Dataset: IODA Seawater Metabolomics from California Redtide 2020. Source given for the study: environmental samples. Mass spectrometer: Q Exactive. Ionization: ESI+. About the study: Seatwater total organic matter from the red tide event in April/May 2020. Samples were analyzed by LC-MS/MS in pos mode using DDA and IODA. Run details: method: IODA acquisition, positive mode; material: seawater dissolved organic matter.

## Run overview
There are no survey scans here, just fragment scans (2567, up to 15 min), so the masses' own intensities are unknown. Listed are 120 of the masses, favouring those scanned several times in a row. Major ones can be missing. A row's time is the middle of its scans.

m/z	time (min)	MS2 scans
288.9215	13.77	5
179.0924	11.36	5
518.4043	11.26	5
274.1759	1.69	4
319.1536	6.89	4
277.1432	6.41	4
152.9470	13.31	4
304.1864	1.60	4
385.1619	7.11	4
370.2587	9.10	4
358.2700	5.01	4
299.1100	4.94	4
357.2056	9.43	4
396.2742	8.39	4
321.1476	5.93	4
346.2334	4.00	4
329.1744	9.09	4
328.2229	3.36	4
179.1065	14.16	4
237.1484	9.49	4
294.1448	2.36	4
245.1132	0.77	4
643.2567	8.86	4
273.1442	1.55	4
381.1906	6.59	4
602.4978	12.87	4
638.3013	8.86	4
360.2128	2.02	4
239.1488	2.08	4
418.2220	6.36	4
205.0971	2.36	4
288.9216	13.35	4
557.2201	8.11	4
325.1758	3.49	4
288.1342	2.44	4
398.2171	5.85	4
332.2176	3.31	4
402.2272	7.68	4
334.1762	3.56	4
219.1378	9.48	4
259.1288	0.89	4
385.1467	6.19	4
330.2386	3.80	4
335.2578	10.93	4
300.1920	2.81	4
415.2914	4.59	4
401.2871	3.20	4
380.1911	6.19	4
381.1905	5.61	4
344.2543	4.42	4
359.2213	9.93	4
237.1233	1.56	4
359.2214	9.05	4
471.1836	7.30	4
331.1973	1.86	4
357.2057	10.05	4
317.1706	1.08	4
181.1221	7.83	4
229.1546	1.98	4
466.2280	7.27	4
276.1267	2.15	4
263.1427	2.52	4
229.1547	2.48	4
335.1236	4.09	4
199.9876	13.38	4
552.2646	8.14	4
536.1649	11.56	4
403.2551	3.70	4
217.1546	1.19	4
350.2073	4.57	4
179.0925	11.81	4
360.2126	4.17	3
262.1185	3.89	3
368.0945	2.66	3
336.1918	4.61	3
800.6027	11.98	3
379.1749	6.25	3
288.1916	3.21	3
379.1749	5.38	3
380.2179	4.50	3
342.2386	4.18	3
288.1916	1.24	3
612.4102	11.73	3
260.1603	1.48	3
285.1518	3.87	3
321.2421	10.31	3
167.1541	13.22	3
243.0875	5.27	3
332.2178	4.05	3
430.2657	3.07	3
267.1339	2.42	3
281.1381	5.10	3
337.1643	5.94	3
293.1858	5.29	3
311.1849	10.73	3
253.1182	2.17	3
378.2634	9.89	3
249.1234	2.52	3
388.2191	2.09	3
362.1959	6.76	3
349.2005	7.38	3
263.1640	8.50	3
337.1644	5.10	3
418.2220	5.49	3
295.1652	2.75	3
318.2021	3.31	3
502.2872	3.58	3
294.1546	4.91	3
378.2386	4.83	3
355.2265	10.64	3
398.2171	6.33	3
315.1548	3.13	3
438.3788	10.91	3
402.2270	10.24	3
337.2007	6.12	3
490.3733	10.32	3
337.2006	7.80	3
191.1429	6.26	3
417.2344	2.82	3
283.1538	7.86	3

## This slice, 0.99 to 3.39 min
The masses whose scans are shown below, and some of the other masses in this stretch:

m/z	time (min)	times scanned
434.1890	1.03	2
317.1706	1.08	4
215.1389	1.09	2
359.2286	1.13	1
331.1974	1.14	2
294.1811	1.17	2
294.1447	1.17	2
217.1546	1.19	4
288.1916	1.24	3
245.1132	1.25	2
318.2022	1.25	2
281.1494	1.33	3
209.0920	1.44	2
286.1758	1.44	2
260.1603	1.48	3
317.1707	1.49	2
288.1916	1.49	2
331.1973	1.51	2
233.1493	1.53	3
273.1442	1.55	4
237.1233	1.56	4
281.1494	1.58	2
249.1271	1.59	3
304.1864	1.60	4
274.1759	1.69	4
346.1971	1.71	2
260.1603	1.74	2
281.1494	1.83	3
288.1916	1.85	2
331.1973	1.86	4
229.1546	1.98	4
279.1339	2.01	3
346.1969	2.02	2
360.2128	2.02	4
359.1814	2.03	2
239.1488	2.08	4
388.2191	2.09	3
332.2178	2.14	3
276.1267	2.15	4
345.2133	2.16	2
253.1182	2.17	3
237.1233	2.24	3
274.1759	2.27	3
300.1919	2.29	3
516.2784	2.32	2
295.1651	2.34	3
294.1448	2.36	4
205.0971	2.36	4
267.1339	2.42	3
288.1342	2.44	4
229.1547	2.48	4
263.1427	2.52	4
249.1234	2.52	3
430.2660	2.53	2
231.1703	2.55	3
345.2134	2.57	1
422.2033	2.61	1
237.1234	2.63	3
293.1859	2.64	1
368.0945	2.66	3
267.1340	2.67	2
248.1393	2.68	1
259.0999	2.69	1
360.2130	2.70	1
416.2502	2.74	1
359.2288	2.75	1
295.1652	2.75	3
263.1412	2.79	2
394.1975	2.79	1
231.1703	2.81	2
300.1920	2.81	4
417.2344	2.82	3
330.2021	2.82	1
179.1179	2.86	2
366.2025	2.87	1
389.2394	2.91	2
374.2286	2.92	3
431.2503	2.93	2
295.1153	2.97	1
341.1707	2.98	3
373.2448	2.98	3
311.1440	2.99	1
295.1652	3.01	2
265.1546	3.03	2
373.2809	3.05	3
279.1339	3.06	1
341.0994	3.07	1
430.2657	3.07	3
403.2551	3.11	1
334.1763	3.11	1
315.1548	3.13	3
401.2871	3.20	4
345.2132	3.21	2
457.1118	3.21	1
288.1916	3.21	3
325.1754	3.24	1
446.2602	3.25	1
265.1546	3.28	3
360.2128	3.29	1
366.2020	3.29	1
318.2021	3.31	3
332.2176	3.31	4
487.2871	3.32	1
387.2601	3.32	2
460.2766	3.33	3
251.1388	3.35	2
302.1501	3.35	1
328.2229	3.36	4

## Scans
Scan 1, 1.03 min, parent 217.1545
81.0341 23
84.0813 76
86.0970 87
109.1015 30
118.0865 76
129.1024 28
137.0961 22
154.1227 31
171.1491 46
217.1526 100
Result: Fragment formulas: 171.1491 C9H19N2O+, 154.1227 C9H16NO+, 118.0865 C5H12NO2+, 109.1015 C8H13+, 86.0970 C5H12N+, 84.0813 C5H10N+. C10H21N2O3+; most likely C10H20N2O3 as [M+H]+. No structure assigned.

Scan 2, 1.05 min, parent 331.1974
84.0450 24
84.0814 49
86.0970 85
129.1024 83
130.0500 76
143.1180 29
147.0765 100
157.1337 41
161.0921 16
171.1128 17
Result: C14H27N4O5+; most likely C14H26N4O5 as [M+H]+. No structure assigned.

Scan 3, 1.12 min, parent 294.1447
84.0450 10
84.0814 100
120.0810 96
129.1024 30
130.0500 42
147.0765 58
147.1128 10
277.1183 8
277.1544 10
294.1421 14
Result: Marker ions: 120.0810 phenylalanine immonium. Level 3: C14H19N3O4 | [M+H]+ | Phe-Gln or isomer | c1cccc(CC(N)C(=O)NC(CCC(N)=O)C(=O)O)c1. Class: Organic acids and derivatives > Carboxylic acids and derivatives.

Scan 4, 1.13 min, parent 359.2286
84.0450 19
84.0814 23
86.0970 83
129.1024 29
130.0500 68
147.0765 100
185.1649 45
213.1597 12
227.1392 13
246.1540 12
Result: C16H31N4O5+; most likely C16H30N4O5 as [M+H]+. No structure assigned. Class: Polypeptides.

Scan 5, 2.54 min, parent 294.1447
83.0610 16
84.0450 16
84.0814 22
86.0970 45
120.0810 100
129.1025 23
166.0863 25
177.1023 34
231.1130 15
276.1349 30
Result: Mass differences fit H2O to 276.1349. Assigned product ions: 120.0810 C8H10N+, 86.0970 C5H12N+. Tentatively Gln-Phe, NC(=O)CCC(N)C(=O)NC(Cc1ccccc1)C(=O)O or a related isomer (C14H19N3O4, [M+H]+). Class: Carboxylic acids and derivatives.
Ranked candidates for C14H19N3O4 [M+H]+:
- Gln-Phe, NC(=O)CCC(N)C(=O)NC(Cc1ccccc1)C(=O)O, p=0.42
- Phe-Gln, NC(=O)CCC(NC(=O)C(N)Cc1ccccc1)C(=O)O, p=0.03
- not listed, p=0.55

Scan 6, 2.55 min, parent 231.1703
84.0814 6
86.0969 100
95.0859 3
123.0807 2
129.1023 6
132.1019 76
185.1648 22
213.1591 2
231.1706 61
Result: Mass differences fit CH2O2 to 185.1648. Assigned ions: 185.1648 C10H21N2O+, 132.1019 C6H14NO2+, 129.1023 C6H13N2O+, 86.0969 C5H12N+. C11H23N2O3+; most likely C11H22N2O3 as [M+H]+. No structure assigned. Class: Carboxylic acids and derivatives.
Ranked candidates for C11H22N2O3 [M+H]+:
- Valylleucine, CC(C)CC(NC(=O)C(N)C(C)C)C(=O)O, p=0.25
- ValylIsoleucine, CCC(C)C(NC(=O)C(N)C(C)C)C(=O)O, p=0.11
- Leucylvaline, CC(C)CC(N)C(=O)NC(C(=O)O)C(C)C, p=0.04
- not listed, p=0.60

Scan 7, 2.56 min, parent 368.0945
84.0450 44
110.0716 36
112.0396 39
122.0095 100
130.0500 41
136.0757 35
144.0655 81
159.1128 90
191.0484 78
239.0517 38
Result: Mass differences fit C5H7NO3 to 239.0517. Fragment formulas: 191.0484 C6H11N2O3S+, 159.1128 C7H15N2O2+, 144.0655 C6H10NO3+, 84.0450 C4H6NO+. C12H22N3O6S2+; most likely C12H21N3O6S2 as [M+H]+. No structure assigned.

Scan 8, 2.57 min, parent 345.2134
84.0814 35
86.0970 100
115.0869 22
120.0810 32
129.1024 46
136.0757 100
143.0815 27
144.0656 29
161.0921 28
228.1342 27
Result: C15H29N4O5+; most likely C15H28N4O5 as [M+H]+. No structure assigned.

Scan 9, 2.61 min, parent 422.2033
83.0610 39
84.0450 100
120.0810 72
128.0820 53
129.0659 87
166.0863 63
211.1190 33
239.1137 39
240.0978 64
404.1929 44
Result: Mass differences fit H2O to 404.1929. [M+H]+ of C19H27N5O6; probably Gln-Gln-Phe, NC(=O)CCC(N)C(=O)NC(CCC(N)=O)C(=O)NC(Cc1ccccc1)C(=O)O or a near isomer.

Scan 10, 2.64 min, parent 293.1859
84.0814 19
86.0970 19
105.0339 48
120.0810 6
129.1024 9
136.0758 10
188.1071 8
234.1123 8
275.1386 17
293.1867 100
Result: Mass differences fit C3H9N to 234.1123. Best ion formula, uncertain: C16H25N2O3+.

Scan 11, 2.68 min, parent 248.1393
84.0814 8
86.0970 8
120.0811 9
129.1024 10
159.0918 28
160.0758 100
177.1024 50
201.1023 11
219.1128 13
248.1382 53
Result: [M+H]+ of C13H17N3O2; best candidate, uncertain: 3-amino-N-[2-(5-hydroxy-1H-indol-3-yl)ethyl]propanamide, NCCC(=O)NCCc1c[nH]c2ccc(O)cc12. Class: Indoles and derivatives.
Ranked candidates for C13H17N3O2 [M+H]+:
- 3-amino-N-[2-(5-hydroxy-1H-indol-3-yl)ethyl]propanamide, NCCC(=O)NCCc1c[nH]c2ccc(O)cc12, p=0.67
- not listed, p=0.33

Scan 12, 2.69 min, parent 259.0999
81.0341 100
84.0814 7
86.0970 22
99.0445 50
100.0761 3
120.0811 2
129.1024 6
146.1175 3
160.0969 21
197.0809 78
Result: Low-mass fragments fit 99.0445 C5H7O2+.

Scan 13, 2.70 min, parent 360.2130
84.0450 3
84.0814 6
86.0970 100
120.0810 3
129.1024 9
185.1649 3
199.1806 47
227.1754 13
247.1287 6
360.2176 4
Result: C16H30N3O6+; most likely C16H29N3O6 as [M+H]+. No structure assigned.
Ranked candidates for C16H29N3O6 [M+H]+:
- Ile-Ile-Asp, CCC(C)C(N)C(=O)NC(C(=O)NC(CC(=O)O)C(=O)O)C(C)CC, p=0.11
- Ile-Leu-Asp, CCC(C)C(N)C(=O)NC(CC(C)C)C(=O)NC(CC(=O)O)C(=O)O, p=0.09
- Leu-Ile-Asp, CCC(C)C(NC(=O)C(N)CC(C)C)C(=O)NC(CC(=O)O)C(=O)O, p=0.08
- Leu-Leu-Asp, CC(C)CC(N)C(=O)NC(CC(C)C)C(=O)NC(CC(=O)O)C(=O)O, p=0.06
- not listed, p=0.66

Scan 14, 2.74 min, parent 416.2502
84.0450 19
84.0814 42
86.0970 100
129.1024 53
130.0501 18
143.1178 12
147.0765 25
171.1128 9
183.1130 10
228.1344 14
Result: Peaks explained: 129.1024 C6H13N2O+, 86.0970 C5H12N+, 84.0814 C5H10N+. Best ion formula, uncertain: C18H34N5O6+.

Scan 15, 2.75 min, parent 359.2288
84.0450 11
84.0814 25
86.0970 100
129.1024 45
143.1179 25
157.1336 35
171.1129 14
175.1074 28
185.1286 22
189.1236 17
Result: Assigned product ions: 157.1336 C8H17N2O+, 129.1024 C6H13N2O+, 86.0970 C5H12N+. C16H31N4O5+; most likely C16H30N4O5 as [M+H]+. No structure assigned. Class: Polypeptides.

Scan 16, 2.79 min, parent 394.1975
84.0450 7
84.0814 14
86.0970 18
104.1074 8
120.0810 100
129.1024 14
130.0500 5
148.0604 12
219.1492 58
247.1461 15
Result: Assigned ions: 219.1492 C13H19N2O+, 129.1024 C6H13N2O+, 120.0810 C8H10N+, 86.0970 C5H12N+. Tentatively Val-Phe-Glu, CC(C)C(N)C(=O)NC(Cc1ccccc1)C(=O)NC(CCC(=O)O)C(=O)O or a related isomer (C19H27N3O6, [M+H]+). Class: Polypeptides.

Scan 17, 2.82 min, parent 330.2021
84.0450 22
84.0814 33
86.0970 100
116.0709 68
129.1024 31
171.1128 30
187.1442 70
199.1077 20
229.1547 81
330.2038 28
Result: Tentatively Thr-Pro-Ile, CCC(C)C(NC(=O)C1CCCN1C(=O)C(N)C(C)O)C(=O)O or a related isomer (C15H27N3O5, [M+H]+).
Ranked candidates for C15H27N3O5 [M+H]+:
- Thr-Pro-Ile, CCC(C)C(NC(=O)C1CCCN1C(=O)C(N)C(C)O)C(=O)O, p=0.42
- Thr-Pro-Leu, CC(C)CC(NC(=O)C1CCCN1C(=O)C(N)C(C)O)C(=O)O, p=0.17
- not listed, p=0.41

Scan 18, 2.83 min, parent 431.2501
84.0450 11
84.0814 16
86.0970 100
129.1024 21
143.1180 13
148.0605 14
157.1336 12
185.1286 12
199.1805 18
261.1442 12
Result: Fragment formulas: 199.1805 C11H23N2O+, 129.1024 C6H13N2O+, 86.0970 C5H12N+. C19H35N4O7+; most likely C19H34N4O7 as [M+H]+. No structure assigned.

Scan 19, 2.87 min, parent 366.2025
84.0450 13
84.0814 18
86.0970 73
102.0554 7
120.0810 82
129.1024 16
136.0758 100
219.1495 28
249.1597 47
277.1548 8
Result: Fragment formulas: 249.1597 C14H21N2O2+, 136.0758 C8H10NO+, 120.0810 C8H10N+, 86.0970 C5H12N+. Tentatively Leu-Ala-Tyr, CC(C)CC(N)C(=O)NC(C)C(=O)NC(Cc1ccc(O)cc1)C(=O)O or a related isomer (C18H27N3O5, [M+H]+). Class: Polypeptides.

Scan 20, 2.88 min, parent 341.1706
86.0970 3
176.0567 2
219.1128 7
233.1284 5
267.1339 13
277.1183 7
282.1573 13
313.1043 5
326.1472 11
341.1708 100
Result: Low-mass fragments fit 86.0970 C5H12N+. Candidate ion formulas, none certain: C16H25N2O6+, score 0.46.

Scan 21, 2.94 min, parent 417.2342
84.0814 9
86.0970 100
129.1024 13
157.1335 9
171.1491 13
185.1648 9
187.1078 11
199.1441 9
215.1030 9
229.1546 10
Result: Peaks explained: 229.1546 C11H21N2O3+, 187.1078 C8H15N2O3+, 185.1648 C10H21N2O+, 171.1491 C9H19N2O+, 129.1024 C6H13N2O+, 86.0970 C5H12N+. C18H33N4O7+; most likely C18H32N4O7 as [M+H]+. No structure assigned. Class: Polypeptides.

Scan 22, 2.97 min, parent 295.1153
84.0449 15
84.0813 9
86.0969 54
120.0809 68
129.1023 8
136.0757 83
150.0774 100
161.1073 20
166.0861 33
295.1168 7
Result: Low-mass fragments fit 161.1073 C10H13N2+, 150.0774 C6H8N5+, 136.0757 C8H10NO+, 120.0809 C8H10N+, 86.0969 C5H12N+. Candidate ion formulas, none certain: C11H15N6O4+, score 0.18.

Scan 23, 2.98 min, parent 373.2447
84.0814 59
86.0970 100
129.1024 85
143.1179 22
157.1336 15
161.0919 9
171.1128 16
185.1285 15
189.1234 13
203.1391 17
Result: Fragment formulas: 143.1179 C7H15N2O+, 129.1024 C6H13N2O+, 86.0970 C5H12N+, 84.0814 C5H10N+. C17H33N4O5+; most likely C17H32N4O5 as [M+H]+. No structure assigned.

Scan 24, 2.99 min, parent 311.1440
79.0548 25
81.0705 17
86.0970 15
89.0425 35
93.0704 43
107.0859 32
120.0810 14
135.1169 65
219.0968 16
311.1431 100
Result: Low-mass fragments fit 135.1169 C10H15+, 120.0810 C8H10N+, 107.0859 C8H11+, 93.0704 C7H9+, 86.0970 C5H12N+.

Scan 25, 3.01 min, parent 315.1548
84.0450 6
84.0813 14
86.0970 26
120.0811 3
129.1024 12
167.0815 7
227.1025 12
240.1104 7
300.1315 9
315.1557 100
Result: Fragment formulas: 86.0970 C5H12N+, 84.0813 C5H10N+. Best ion formula, uncertain: C14H23N2O6+.

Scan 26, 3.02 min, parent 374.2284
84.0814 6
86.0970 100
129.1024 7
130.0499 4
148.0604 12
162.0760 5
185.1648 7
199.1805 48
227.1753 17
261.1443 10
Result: Tentatively Ile-Ile-Glu, CCC(C)C(N)C(=O)NC(C(=O)NC(CCC(=O)O)C(=O)O)C(C)CC or a related isomer (C17H31N3O6, [M+H]+).
Ranked candidates for C17H31N3O6 [M+H]+:
- Ile-Ile-Glu, CCC(C)C(N)C(=O)NC(C(=O)NC(CCC(=O)O)C(=O)O)C(C)CC, p=0.16
- Leu-Leu-Glu, CC(C)CC(N)C(=O)NC(CC(C)C)C(=O)NC(CCC(=O)O)C(=O)O, p=0.10
- Ile-Leu-Glu, CCC(C)C(N)C(=O)NC(CC(C)C)C(=O)NC(CCC(=O)O)C(=O)O, p=0.07
- Leu-Ile-Glu, CCC(C)C(NC(=O)C(N)CC(C)C)C(=O)NC(CCC(=O)O)C(=O)O, p=0.05
- not listed, p=0.62

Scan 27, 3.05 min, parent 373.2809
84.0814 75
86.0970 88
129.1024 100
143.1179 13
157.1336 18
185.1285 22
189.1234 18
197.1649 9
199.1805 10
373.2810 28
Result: Tentatively Leu-Lys-Leu, CC(C)CC(N)C(=O)NC(CCCCN)C(=O)NC(CC(C)C)C(=O)O or a related isomer (C18H36N4O4, [M+H]+).

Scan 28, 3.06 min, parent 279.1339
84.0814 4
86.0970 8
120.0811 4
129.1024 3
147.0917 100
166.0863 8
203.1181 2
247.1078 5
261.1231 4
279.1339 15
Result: Mass differences fit C5H8O4 to 147.0917. [M+H]+ of C14H18N2O4, probably alpha-ribazole, Cc1cc2ncn(C3OC(CO)C(O)C3O)c2cc1C. Class: Nucleoside and nucleotide analogues.
Ranked candidates for C14H18N2O4 [M+H]+:
- alpha-ribazole, Cc1cc2ncn(C3OC(CO)C(O)C3O)c2cc1C, p=0.79
- not listed, p=0.21

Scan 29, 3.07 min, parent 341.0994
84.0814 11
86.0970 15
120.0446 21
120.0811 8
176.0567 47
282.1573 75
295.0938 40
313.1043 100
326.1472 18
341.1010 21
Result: Mass differences fit CO to 313.1043, CH2O2 to 295.0938. C15H13N6O4+; most likely C15H12N6O4 as [M+H]+. No structure assigned.

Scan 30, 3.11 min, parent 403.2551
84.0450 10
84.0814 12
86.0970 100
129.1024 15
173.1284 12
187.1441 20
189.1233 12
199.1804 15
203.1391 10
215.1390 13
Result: Best ion formula, uncertain: C18H35N4O6+.

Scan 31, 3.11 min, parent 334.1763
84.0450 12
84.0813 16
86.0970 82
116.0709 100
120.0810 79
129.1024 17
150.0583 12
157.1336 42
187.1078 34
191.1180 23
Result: Best ion formula, uncertain: C17H24N3O4+.
Ranked candidates for C17H23N3O4 [M+H]+:
- Ala-Phe-Pro, CC(N)C(=O)NC(Cc1ccccc1)C(=O)N1CCCC1C(=O)O, p=0.11
- Phe-Ala-Pro, CC(NC(=O)C(N)Cc1ccccc1)C(=O)N1CCCC1C(=O)O, p=0.04
- not listed, p=0.85

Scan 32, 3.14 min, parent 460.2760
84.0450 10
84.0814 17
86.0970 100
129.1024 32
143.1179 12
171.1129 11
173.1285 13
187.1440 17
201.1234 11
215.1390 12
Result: Fragment formulas: 129.1024 C6H13N2O+, 86.0970 C5H12N+. C20H38N5O7+; most likely C20H37N5O7 as [M+H]+. No structure assigned.

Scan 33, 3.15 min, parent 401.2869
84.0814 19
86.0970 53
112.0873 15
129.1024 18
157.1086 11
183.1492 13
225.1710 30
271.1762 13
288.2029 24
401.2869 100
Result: [M+H]+ of C18H36N6O4; probably isoleucylleucylarginine, CCC(C)C(N)C(=O)NC(CC(C)C)C(=O)NC(CCCN=C(N)N)C(=O)O or a near isomer. Class: Polypeptides.

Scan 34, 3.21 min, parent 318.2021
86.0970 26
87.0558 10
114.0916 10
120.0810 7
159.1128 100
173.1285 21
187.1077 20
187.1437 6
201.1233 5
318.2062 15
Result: C14H28N3O5+; most likely C14H27N3O5 as [M+H]+. No structure assigned. Class: Carboxylic acids and derivatives.
Ranked candidates for C14H27N3O5 [M+H]+:
- Ser-Val-Ile, CCC(C)C(NC(=O)C(NC(=O)C(N)CO)C(C)C)C(=O)O, p=0.20
- Ser-Val-Leu, CC(C)CC(NC(=O)C(NC(=O)C(N)CO)C(C)C)C(=O)O, p=0.15
- Ser-Leu-Val, CC(C)CC(NC(=O)C(N)CO)C(=O)NC(C(=O)O)C(C)C, p=0.07
- not listed, p=0.58

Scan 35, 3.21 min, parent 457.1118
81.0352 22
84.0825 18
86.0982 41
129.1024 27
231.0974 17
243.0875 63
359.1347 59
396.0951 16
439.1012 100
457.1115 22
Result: Mass differences fit H2O to 439.1012, H3PO4 to 359.1347. Fragments: 439.1012 C17H20N4O8P+, 359.1347 C17H19N4O5+, 243.0875 C12H11N4O2+. Tentatively flavin mononucleotide, Cc1cc2nc3c(O)nc(=O)nc-3n(CC(O)C(O)C(O)COP(=O)(O)O)c2cc1C or a related isomer (C17H21N4O9P, [M+H]+). Class: Pteridines and derivatives.
Ranked candidates for C17H21N4O9P [M+H]+:
- flavin mononucleotide, Cc1cc2nc3c(O)nc(=O)nc-3n(CC(O)C(O)C(O)COP(=O)(O)O)c2cc1C, p=0.37
- Cc1cc2nc3c(=O)[nH]c(=O)nc-3n(CC(O)C(OP(=O)(O)O)C(O)CO)c2cc1C, p=0.08
- Cc1ccc2c(nc3c(=O)[nH]c(=O)nc-3n2CC(O)C(O)C(O)COP(=O)(O)O)c1C, p=0.04
- Cc1cc2nc3c(=O)[nH]c(=O)nc-3n(CC(O)C(O)C(CO)OP(=O)(O)O)c2cc1C, p=0.04
- not listed, p=0.47

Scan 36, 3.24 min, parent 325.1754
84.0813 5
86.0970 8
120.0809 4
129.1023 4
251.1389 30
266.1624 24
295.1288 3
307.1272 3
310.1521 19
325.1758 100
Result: Best ion formula, uncertain: C16H25N2O5+. The call may need more than this one scan.

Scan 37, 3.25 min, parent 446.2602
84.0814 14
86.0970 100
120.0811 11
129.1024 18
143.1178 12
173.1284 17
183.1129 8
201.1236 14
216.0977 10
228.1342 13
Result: Best ion formula, uncertain: C19H36N5O7+. The call may need more than this one scan.

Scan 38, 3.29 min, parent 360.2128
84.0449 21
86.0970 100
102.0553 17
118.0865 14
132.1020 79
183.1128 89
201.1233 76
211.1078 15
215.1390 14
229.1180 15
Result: Tentatively Glu-Val-Ile, CCC(C)C(NC(=O)C(NC(=O)C(N)CCC(=O)O)C(C)C)C(=O)O or a related isomer (C16H29N3O6, [M+H]+).
Ranked candidates for C16H29N3O6 [M+H]+:
- Glu-Val-Ile, CCC(C)C(NC(=O)C(NC(=O)C(N)CCC(=O)O)C(C)C)C(=O)O, p=0.25
- Glu-Val-Leu, CC(C)CC(NC(=O)C(NC(=O)C(N)CCC(=O)O)C(C)C)C(=O)O, p=0.13
- not listed, p=0.62

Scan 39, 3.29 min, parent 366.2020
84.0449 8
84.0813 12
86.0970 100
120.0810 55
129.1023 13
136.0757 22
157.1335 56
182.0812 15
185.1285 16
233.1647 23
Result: Fragments: 233.1647 C14H21N2O+, 157.1335 C8H17N2O+, 120.0810 C8H10N+, 86.0970 C5H12N+. C18H28N3O5+; most likely C18H27N3O5 as [M+H]+. No structure assigned. Class: Polypeptides.
Ranked candidates for C18H27N3O5 [M+H]+:
- Ile-Ala-Tyr, CCC(C)C(N)C(=O)NC(C)C(=O)NC(Cc1ccc(O)cc1)C(=O)O, p=0.17
- Ala-Ile-Tyr, CCC(C)C(NC(=O)C(C)N)C(=O)NC(Cc1ccc(O)cc1)C(=O)O, p=0.10
- Leu-Ala-Tyr, CC(C)CC(N)C(=O)NC(C)C(=O)NC(Cc1ccc(O)cc1)C(=O)O, p=0.06
- not listed, p=0.67

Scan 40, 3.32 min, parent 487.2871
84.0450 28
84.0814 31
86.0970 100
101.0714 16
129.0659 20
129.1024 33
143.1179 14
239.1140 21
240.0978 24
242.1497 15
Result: Peaks explained: 129.1024 C6H13N2O+, 86.0970 C5H12N+, 84.0814 C5H10N+, 84.0450 C4H6NO+. Best ion formula, uncertain: C21H39N6O7+.

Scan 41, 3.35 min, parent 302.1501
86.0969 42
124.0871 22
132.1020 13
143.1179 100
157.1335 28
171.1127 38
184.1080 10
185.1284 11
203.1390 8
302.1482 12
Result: Low-mass fragments fit 143.1179 C7H15N2O+, 132.1020 C6H14NO2+, 124.0871 C6H10N3+, 86.0969 C5H12N+. Candidate ion formulas, none certain: C16H20N3O3+, score 0.40.

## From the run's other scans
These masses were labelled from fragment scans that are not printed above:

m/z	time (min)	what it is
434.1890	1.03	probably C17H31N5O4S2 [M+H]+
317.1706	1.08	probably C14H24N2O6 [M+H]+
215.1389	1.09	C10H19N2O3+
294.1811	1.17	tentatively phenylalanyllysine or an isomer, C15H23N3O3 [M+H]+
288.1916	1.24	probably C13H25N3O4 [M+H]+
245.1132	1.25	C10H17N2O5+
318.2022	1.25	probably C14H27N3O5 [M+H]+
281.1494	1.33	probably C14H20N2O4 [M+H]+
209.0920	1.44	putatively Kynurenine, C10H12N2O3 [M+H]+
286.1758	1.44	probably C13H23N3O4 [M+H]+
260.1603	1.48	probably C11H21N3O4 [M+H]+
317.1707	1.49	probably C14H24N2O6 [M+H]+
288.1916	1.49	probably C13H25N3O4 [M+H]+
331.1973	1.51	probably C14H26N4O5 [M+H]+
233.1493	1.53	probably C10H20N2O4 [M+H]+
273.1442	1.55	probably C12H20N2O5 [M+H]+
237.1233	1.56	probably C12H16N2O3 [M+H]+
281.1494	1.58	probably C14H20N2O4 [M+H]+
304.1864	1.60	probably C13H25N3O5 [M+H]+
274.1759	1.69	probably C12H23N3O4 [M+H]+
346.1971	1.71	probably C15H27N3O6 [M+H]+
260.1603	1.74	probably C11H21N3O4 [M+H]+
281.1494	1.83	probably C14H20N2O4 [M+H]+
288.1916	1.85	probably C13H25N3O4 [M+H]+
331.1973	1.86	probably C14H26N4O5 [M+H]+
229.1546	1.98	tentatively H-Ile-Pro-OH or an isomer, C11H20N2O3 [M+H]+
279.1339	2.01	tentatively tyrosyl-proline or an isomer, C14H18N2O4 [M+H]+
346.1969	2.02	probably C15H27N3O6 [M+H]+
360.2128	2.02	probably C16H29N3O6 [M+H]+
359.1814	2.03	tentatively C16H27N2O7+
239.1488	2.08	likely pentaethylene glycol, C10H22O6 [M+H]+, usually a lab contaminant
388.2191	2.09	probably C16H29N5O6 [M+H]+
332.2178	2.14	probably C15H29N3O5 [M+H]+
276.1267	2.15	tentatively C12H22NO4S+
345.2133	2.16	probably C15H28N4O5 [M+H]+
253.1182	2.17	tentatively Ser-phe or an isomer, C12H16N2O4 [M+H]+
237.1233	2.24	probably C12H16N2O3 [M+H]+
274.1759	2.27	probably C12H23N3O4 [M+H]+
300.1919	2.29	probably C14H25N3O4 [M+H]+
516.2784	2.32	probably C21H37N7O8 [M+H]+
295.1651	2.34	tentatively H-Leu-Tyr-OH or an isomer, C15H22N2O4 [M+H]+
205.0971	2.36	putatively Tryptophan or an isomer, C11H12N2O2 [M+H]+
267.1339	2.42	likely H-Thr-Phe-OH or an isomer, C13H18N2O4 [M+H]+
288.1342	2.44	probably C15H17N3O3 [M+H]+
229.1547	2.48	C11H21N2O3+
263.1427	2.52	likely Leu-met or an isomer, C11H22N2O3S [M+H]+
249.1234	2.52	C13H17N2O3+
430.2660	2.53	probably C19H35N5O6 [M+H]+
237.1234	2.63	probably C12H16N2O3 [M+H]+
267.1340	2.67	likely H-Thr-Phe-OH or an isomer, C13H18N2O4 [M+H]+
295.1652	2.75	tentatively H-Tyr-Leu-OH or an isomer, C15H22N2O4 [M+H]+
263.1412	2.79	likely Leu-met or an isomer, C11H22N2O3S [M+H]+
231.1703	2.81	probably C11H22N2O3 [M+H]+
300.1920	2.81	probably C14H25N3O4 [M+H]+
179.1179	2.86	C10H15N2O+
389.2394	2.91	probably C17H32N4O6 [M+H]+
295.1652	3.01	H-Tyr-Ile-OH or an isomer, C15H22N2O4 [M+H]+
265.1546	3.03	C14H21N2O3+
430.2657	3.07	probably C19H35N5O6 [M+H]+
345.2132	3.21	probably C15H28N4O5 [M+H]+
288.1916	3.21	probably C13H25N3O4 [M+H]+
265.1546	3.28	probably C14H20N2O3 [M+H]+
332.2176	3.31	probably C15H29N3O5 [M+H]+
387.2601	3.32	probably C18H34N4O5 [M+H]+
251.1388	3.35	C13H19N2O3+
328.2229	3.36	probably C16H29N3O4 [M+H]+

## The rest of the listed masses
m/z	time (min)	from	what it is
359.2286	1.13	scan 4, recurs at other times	probably C16H30N4O5 [M+H]+ (perhaps background, or a peak's tail)
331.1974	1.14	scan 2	probably C14H26N4O5 [M+H]+
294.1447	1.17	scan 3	tentatively Phe-Gln or an isomer, C14H19N3O4 [M+H]+
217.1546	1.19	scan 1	probably C10H20N2O3 [M+H]+
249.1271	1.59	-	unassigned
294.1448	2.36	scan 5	tentatively Gln-Phe or an isomer, C14H19N3O4 [M+H]+
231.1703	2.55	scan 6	probably C11H22N2O3 [M+H]+
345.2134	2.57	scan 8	probably C15H28N4O5 [M+H]+
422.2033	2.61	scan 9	likely Gln-Gln-Phe or an isomer, C19H27N5O6 [M+H]+
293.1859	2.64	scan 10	tentatively C16H25N2O3+
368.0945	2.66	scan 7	probably C12H21N3O6S2 [M+H]+
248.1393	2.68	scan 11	tentatively 3-amino-N-[2-(5-hydroxy-1H-indol-3-yl)ethyl]propanamide, C13H17N3O2 [M+H]+
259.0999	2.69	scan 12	unassigned
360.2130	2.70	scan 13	probably C16H29N3O6 [M+H]+
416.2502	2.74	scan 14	tentatively C18H34N5O6+
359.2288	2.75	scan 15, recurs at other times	probably C16H30N4O5 [M+H]+ (perhaps background, or a peak's tail)
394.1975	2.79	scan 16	tentatively Val-Phe-Glu or an isomer, C19H27N3O6 [M+H]+
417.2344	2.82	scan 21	probably C18H32N4O7 [M+H]+
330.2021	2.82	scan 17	tentatively Thr-Pro-Ile or an isomer, C15H27N3O5 [M+H]+
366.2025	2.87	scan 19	tentatively Leu-Ala-Tyr or an isomer, C18H27N3O5 [M+H]+
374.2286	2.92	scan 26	tentatively Ile-Ile-Glu or an isomer, C17H31N3O6 [M+H]+
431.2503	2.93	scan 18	probably C19H34N4O7 [M+H]+
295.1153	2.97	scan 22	unassigned
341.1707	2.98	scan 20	unassigned
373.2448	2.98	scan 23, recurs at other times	probably C17H32N4O5 [M+H]+ (perhaps background, or a peak's tail)
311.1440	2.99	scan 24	unassigned
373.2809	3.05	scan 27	tentatively Leu-Lys-Leu or an isomer, C18H36N4O4 [M+H]+
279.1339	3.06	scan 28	likely alpha-ribazole, C14H18N2O4 [M+H]+
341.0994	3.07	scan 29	probably C15H12N6O4 [M+H]+
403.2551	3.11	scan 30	tentatively C18H35N4O6+
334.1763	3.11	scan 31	tentatively C17H24N3O4+
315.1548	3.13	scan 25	tentatively C14H23N2O6+
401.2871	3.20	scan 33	likely isoleucylleucylarginine or an isomer, C18H36N6O4 [M+H]+
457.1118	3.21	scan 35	tentatively flavin mononucleotide or an isomer, C17H21N4O9P [M+H]+
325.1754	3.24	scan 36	tentatively C16H25N2O5+
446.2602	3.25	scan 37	tentatively C19H36N5O7+
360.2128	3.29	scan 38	tentatively Glu-Val-Ile or an isomer, C16H29N3O6 [M+H]+
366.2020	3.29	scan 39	probably C18H27N3O5 [M+H]+
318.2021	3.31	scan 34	probably C14H27N3O5 [M+H]+
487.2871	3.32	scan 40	tentatively C21H39N6O7+
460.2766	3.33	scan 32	probably C20H37N5O7 [M+H]+
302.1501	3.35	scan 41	unassigned